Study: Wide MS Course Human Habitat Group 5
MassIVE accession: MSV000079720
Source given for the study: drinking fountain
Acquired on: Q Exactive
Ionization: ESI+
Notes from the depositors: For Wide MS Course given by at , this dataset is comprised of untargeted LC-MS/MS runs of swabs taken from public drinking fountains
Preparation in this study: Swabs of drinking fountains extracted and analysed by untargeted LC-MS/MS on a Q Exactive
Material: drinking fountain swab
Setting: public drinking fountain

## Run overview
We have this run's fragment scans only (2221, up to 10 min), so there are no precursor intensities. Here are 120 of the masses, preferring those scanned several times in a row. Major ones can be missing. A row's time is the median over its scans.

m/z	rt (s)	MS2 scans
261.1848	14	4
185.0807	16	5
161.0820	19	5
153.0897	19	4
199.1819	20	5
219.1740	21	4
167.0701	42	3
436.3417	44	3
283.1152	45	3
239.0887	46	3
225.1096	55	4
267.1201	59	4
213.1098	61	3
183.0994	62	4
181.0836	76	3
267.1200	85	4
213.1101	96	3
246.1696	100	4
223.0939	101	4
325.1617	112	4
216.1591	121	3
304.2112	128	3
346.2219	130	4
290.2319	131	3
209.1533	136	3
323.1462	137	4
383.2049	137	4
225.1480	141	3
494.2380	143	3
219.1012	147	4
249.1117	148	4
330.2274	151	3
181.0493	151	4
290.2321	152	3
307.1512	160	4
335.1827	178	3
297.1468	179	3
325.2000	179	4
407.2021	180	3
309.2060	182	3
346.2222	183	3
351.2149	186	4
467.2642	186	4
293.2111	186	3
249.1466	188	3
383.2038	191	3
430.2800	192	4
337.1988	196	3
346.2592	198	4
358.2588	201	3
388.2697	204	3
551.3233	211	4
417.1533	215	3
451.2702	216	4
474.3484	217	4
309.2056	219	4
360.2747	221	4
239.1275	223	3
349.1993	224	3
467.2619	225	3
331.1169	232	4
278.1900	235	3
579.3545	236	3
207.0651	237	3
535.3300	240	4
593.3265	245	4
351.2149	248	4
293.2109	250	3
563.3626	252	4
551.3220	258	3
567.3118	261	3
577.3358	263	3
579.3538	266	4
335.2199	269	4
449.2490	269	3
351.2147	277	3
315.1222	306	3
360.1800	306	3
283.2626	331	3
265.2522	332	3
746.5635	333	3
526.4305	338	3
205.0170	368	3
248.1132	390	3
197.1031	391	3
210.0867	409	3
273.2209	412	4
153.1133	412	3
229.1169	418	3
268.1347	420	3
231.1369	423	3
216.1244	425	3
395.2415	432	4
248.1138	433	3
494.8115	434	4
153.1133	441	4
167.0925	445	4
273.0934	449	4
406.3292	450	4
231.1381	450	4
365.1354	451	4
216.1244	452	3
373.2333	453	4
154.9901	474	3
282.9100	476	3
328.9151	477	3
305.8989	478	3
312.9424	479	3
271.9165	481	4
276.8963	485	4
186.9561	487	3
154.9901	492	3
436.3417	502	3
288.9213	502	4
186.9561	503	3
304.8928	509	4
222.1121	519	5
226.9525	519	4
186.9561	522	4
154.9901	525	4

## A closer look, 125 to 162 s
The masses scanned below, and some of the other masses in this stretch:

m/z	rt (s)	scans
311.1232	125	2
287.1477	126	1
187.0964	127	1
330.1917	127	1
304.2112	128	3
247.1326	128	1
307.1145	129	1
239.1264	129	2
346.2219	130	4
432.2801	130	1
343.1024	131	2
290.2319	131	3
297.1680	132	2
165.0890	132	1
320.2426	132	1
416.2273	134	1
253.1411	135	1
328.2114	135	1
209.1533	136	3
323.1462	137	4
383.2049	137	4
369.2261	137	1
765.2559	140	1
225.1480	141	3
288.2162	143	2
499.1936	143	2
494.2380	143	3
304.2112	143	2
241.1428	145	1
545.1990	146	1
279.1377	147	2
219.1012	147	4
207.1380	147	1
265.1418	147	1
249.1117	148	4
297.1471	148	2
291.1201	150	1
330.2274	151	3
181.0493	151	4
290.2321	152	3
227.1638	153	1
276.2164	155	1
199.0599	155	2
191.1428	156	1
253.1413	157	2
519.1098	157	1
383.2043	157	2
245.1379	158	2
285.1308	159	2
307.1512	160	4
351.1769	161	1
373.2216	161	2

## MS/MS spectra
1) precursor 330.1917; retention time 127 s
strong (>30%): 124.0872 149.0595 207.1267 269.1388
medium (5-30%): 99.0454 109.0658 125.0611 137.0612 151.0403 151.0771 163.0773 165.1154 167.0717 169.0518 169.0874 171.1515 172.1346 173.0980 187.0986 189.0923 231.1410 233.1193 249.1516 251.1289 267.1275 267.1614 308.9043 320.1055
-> Formula candidates: C17H24N5O2+, score 0.10. Low-mass fragments fit 124.0872 C6H10N3+.

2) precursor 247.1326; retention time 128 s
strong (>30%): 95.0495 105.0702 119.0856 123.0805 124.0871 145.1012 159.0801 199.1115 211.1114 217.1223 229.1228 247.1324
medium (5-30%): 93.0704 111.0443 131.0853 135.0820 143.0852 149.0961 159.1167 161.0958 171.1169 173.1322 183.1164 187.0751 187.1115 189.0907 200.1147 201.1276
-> Composition C15H19O3+; not identified further.
Peak formulas, by exact mass:
93.0704 C7H9+
95.0495 C6H7O+
105.0702 C8H9+
111.0443 C6H7O2+
119.0856 C9H11+
131.0853 C10H11+
143.0852 C11H11+
145.1012 C11H13+
149.0961 C10H13O+
159.0801 C11H11O+
159.1167 C12H15+
161.0958 C11H13O+
171.1169 C13H15+
173.1322 C13H17+
183.1164 C14H15+
187.0751 C12H11O2+
187.1115 C13H15O+
189.0907 C12H13O2+
199.1115 C14H15O+
201.1276 C14H17O+
211.1114 C15H15O+
217.1223 C14H17O2+
229.1228 C15H17O2+
247.1324 C15H19O3+ (precursor)

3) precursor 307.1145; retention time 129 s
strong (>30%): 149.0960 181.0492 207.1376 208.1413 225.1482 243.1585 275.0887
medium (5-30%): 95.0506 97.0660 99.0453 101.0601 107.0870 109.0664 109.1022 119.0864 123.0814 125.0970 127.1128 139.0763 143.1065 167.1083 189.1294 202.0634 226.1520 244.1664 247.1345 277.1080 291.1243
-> Neutral losses: CH4O to 275.0887. Low-mass fragments fit 139.0763 C8H11O2+, 119.0864 C9H11+, 101.0601 C5H9O2+.

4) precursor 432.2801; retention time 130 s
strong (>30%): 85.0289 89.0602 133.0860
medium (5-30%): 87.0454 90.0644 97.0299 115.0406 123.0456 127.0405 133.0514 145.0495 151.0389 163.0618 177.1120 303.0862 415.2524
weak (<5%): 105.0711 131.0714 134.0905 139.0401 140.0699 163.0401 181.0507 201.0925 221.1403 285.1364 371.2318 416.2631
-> [M+NH4]+ of C18H38O10; best candidate, uncertain: Nonaethylene glycol, OCCOCCOCCOCCOCCOCCOCCOCCOCCO. Likely class: Organooxygen compounds.
Peak formulas, by exact mass:
85.0289 C4H5O2+
89.0602 C4H9O2+
133.0860 C6H13O3+
145.0495 C6H9O4+
151.0389 C8H7O3+
177.1120 C8H17O4+
415.2524 C18H39O10+
Structure candidates for C18H38O10 [M+NH4]+, most likely first:
0.69 Nonaethylene glycol, OCCOCCOCCOCCOCCOCCOCCOCCOCCO
0.31 other

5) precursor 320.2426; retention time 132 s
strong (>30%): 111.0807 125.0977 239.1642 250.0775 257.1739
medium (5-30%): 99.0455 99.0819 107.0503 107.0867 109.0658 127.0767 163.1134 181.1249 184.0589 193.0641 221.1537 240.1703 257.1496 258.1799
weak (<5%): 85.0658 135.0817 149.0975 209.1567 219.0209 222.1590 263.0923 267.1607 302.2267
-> Formula candidates: C16H34NO5+, score 0.34. Low-mass fragments fit 111.0807 C7H11O+.

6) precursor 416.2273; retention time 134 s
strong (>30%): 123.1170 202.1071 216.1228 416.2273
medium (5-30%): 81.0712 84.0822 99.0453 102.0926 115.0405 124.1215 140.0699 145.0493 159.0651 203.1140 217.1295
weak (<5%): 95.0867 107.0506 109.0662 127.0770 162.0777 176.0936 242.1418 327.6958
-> Ion C20H34NO8+, likely [M+H]+ of C20H33NO8; structure open. A better scan would help confirm this.
Peak formulas, by exact mass:
123.1170 C9H15+
140.0699 C7H10NO2+
145.0493 C6H9O4+
159.0651 C7H11O4+
202.1071 C9H16NO4+
216.1228 C10H18NO4+
416.2273 C20H34NO8+ (precursor)
Structure candidates for C20H33NO8 [M+H]+, most likely first:
0.16 COC(=O)CCC(=O)OCCN1C(C)(C)CC(OC(=O)CCC(=O)O)CC1(C)C (in silico)
0.84 other

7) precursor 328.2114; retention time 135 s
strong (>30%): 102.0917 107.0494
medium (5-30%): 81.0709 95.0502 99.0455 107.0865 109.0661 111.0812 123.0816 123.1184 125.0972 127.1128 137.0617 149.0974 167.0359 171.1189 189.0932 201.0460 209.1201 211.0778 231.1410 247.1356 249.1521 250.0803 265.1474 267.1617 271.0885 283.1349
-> Best ion formula, uncertain: C17H30NO5+.

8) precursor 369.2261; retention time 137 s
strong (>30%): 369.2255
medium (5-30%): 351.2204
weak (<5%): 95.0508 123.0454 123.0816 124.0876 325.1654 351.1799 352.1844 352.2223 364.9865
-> Best ion formula, uncertain: C20H33O6+. A better scan would help confirm this.

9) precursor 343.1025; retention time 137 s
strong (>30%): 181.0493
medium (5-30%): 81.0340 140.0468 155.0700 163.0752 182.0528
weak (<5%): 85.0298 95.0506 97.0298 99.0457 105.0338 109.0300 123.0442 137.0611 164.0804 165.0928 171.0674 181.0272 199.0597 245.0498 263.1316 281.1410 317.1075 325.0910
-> Tentatively COc1cc(C(=O)OCC2OC(O)C(O)C(O)C2O)cc(OC)c1O or a related isomer (C15H20O10, [M+H-H2O]+). Likely class: Tannins.
Peak formulas, by exact mass:
81.0340 C5H5O+
105.0338 C7H5O+
123.0442 C7H7O2+
155.0700 C8H11O3+
163.0752 C10H11O2+
181.0493 C9H9O4+
325.0910 C15H17O8+
Structure candidates, most likely first:
0.33 COc1cc(C(=O)OCC2OC(O)C(O)C(O)C2O)cc(OC)c1O as [M+H-H2O]+
0.09 Benzoic acid + 1O, 2MeO, O-Hex, COc1cc(C(=O)OC2OC(CO)C(O)C(O)C2O)cc(OC)c1O as [M+H-H2O]+
0.03 COc1cc2cc(OC)c1OC1OC(COC2=O)C(O)C(O)C1O as [M+H]+
0.55 other

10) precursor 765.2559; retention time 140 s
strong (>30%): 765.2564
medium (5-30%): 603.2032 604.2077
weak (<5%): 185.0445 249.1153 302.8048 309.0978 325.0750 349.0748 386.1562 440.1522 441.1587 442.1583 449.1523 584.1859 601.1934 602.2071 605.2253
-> Likely Eleutheroside E, COc1cc(C2OCC3C(c4cc(OC)c(OC5OC(CO)C(O)C(O)C5O)c(OC)c4)OCC23)cc(OC)c1OC1OC(CO)C(O)C(O)C1O or a close isomer (C34H46O18, [M+Na]+). Likely class: Lignan glycosides.
Peak formulas, by exact mass:
185.0445 C8H9O5+
309.0978 C15H17O7+
449.1523 C15H29O15+
602.2071 C23H38O18+•
603.2032 C28H36NaO13+
765.2564 C34H46NaO18+ (precursor)

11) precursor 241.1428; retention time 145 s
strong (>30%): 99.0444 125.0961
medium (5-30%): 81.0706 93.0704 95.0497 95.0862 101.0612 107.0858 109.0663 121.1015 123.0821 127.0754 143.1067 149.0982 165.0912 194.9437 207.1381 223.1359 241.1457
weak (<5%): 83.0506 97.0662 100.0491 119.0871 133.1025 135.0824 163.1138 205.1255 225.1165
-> Ion C13H21O4+, likely [M+H]+ of C13H20O4; structure open.
Peak formulas, by exact mass:
81.0706 C6H9+
93.0704 C7H9+
95.0497 C6H7O+
95.0862 C7H11+
99.0444 C5H7O2+
107.0858 C8H11+
121.1015 C9H13+
127.0754 C7H11O2+
143.1067 C8H15O2+
165.0912 C10H13O2+
241.1457 C13H21O4+ (precursor)
Structure candidates for C13H20O4 [M+H]+, most likely first:
0.13 6,6-dimethylundecane-2,5,7,10-tetrone, CC(=O)CCC(=O)C(C)(C)C(=O)CCC(C)=O (in silico)
0.08 tridecane-2,5,9,12-tetrone, CC(=O)CCC(=O)CCCC(=O)CCC(C)=O
0.03 CC12CCC3(OO1)C(C)(C)CCC(=O)C3(C)O2
0.76 other

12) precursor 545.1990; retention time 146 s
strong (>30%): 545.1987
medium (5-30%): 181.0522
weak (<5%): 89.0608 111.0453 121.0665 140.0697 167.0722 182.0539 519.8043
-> Best ion formula, uncertain: C26H34NaO11+. A better scan would help confirm this.

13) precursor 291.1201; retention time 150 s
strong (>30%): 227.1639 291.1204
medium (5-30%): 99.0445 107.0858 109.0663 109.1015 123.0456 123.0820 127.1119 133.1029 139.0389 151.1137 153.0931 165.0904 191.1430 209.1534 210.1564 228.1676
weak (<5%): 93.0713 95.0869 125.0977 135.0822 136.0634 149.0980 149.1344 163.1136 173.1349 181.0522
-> Best ion formula, uncertain: C14H20NaO5+. May be an in-source fragment.

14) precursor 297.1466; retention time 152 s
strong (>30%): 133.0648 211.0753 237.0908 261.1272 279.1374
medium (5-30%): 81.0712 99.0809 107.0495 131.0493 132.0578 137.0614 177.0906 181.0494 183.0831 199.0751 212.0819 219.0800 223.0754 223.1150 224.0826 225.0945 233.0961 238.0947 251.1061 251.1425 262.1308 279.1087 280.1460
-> Ion C19H21O3+, likely [M+H]+ of C19H20O3; structure open.
Peak formulas, by exact mass:
99.0809 C6H11O+
107.0495 C7H7O+
131.0493 C9H7O+
133.0648 C9H9O+
177.0906 C11H13O2+
199.0751 C13H11O2+
211.0753 C14H11O2+
219.0800 C16H11O+
223.0754 C15H11O2+
233.0961 C17H13O+
237.0908 C16H13O2+
251.1061 C17H15O2+
251.1425 C18H19O+
261.1272 C19H17O+
279.1374 C19H19O2+
280.1460 C19H20O2+•

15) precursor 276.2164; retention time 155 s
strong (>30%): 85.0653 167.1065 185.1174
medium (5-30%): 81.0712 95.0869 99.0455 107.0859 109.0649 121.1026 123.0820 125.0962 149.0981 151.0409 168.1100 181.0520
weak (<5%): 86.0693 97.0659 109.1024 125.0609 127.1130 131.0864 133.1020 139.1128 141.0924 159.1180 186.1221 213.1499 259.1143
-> Best ion formula, uncertain: C14H30NO4+. Some main peaks are unassigned, so the spectrum may be mixed.

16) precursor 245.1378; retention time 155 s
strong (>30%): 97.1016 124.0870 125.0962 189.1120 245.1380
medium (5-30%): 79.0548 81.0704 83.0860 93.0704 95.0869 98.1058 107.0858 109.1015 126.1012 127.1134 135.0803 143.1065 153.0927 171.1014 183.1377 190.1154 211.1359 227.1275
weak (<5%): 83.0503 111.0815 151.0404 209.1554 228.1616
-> Composition C12H21O5+; not identified further.
Peak formulas, by exact mass:
79.0548 C6H7+
81.0704 C6H9+
83.0860 C6H11+
93.0704 C7H9+
97.1016 C7H13+
107.0858 C8H11+
109.1015 C8H13+
111.0815 C7H11O+
135.0803 C9H11O+
143.1065 C8H15O2+
171.1014 C9H15O3+
183.1377 C11H19O2+
189.1120 C9H17O4+
227.1275 C12H19O4+
245.1380 C12H21O5+ (precursor)

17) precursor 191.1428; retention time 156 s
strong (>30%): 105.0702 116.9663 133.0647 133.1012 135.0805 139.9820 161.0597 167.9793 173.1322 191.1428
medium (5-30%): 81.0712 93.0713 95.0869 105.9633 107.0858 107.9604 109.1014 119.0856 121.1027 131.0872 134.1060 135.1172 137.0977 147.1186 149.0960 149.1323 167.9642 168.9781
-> Composition C13H19O+; not identified further.

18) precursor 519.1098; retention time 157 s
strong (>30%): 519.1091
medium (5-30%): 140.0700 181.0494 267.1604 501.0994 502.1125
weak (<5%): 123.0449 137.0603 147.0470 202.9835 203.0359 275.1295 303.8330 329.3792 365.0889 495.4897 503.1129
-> Ion C22H24NaO13+, likely [M+Na]+ of C22H24O13; structure open. Likely class: Tannins.
Peak formulas, by exact mass:
123.0449 C7H7O2+
137.0603 C8H9O2+
181.0494 C9H9O4+
275.1295 C16H19O4+
365.0889 C17H17O9+
501.0994 C22H22NaO12+
519.1091 C22H24NaO13+ (precursor)
Structure candidates for C22H24O13 [M+Na]+, most likely first:
0.48 COc1cc(C(=O)OCC2OC(Oc3ccc(O)c(C(=O)O)c3)C(O)C(O)C2O)cc(OC)c1O
0.52 other

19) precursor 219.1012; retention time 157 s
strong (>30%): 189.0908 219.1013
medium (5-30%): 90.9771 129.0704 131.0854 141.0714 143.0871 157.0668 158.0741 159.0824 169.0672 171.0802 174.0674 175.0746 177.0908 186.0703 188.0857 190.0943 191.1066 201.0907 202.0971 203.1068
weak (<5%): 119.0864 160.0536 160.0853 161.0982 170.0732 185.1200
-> Composition C13H15O3+; not identified further.
Peak formulas, by exact mass:
129.0704 C10H9+
131.0854 C10H11+
171.0802 C12H11O+
174.0674 C11H10O2+•
175.0746 C11H11O2+
177.0908 C11H13O2+
189.0908 C12H13O2+
191.1066 C12H15O2+
201.0907 C13H13O2+
219.1013 C13H15O3+ (precursor)

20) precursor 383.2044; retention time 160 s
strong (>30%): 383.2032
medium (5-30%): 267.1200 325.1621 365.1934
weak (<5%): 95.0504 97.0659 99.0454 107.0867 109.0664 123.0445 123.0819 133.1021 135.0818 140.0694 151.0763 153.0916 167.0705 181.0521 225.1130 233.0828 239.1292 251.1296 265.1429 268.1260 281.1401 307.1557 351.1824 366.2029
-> Ion C18H32NaO7+, likely [M+Na]+ of C18H32O7; structure open.
Peak formulas, by exact mass:
97.0659 C6H9O+
123.0445 C7H7O2+
133.1021 C10H13+
151.0763 C9H11O2+
153.0916 C9H13O2+
167.0705 C9H11O3+
225.1130 C12H17O4+
239.1292 C13H19O4+
265.1429 C15H21O4+
267.1200 C12H20NaO5+
281.1401 C15H21O5+
325.1621 C15H26NaO6+
365.1934 C18H30NaO6+
383.2032 C18H32NaO7+ (precursor)

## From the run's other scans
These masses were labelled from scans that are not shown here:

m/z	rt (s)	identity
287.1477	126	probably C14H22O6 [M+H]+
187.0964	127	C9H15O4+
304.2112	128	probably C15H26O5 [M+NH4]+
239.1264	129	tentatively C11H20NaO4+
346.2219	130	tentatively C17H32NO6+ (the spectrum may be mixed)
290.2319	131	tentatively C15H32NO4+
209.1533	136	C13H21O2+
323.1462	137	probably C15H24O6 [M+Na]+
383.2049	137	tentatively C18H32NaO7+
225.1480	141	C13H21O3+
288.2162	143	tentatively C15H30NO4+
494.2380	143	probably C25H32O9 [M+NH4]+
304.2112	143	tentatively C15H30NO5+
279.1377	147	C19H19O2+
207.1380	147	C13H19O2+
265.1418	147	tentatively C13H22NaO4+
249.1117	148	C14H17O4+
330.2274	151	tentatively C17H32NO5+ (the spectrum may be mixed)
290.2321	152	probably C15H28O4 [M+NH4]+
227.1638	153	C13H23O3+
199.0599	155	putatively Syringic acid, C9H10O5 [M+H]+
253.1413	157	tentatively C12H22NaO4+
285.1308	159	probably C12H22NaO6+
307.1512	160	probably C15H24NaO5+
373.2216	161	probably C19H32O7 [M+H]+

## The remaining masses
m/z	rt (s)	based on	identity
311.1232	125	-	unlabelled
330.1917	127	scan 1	unlabelled
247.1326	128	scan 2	C15H19O3+
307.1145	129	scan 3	unlabelled
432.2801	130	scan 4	tentatively Nonaethylene glycol, C18H38O10 [M+NH4]+, usually a lab contaminant
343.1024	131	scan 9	tentatively COc1cc(C(=O)OCC2OC(O)C(O)C(O)C2O)cc(OC)c1O or an isomer, C15H20O10 [M+H-H2O]+
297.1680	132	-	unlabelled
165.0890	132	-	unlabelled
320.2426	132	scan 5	unlabelled
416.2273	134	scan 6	probably C20H33NO8 [M+H]+
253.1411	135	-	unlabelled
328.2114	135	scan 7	tentatively C17H30NO5+
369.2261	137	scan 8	tentatively C20H33O6+
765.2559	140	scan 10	likely Eleutheroside E or an isomer, C34H46O18 [M+Na]+
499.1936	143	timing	probably [M+Na]+ of the molecule that gives 494.2380 (C25H32O9)
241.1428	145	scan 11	probably C13H20O4 [M+H]+
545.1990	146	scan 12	tentatively C26H34NaO11+
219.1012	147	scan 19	C13H15O3+
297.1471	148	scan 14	probably C19H20O3 [M+H]+
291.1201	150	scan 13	tentatively C14H20NaO5+
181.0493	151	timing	probably [M+H-H2O]+ of the molecule that gives 199.0599 (putatively Syringic acid)
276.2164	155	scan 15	tentatively C14H30NO4+ (the spectrum may be mixed)
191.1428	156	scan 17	probably C13H19O+
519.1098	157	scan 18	probably C22H24O13 [M+Na]+
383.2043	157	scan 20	probably C18H32O7 [M+Na]+
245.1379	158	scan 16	C12H21O5+
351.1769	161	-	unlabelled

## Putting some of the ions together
- At 143 s, 2 masses probably come from one molecule, C25H32O9: 494.2380 [M+NH4]+ and 499.1936 [M+Na]+.
- At 155 s, 2 masses probably come from one molecule, putatively Syringic acid (C9H10O5): 199.0599 [M+H]+ and 181.0493 [M+H-H2O]+.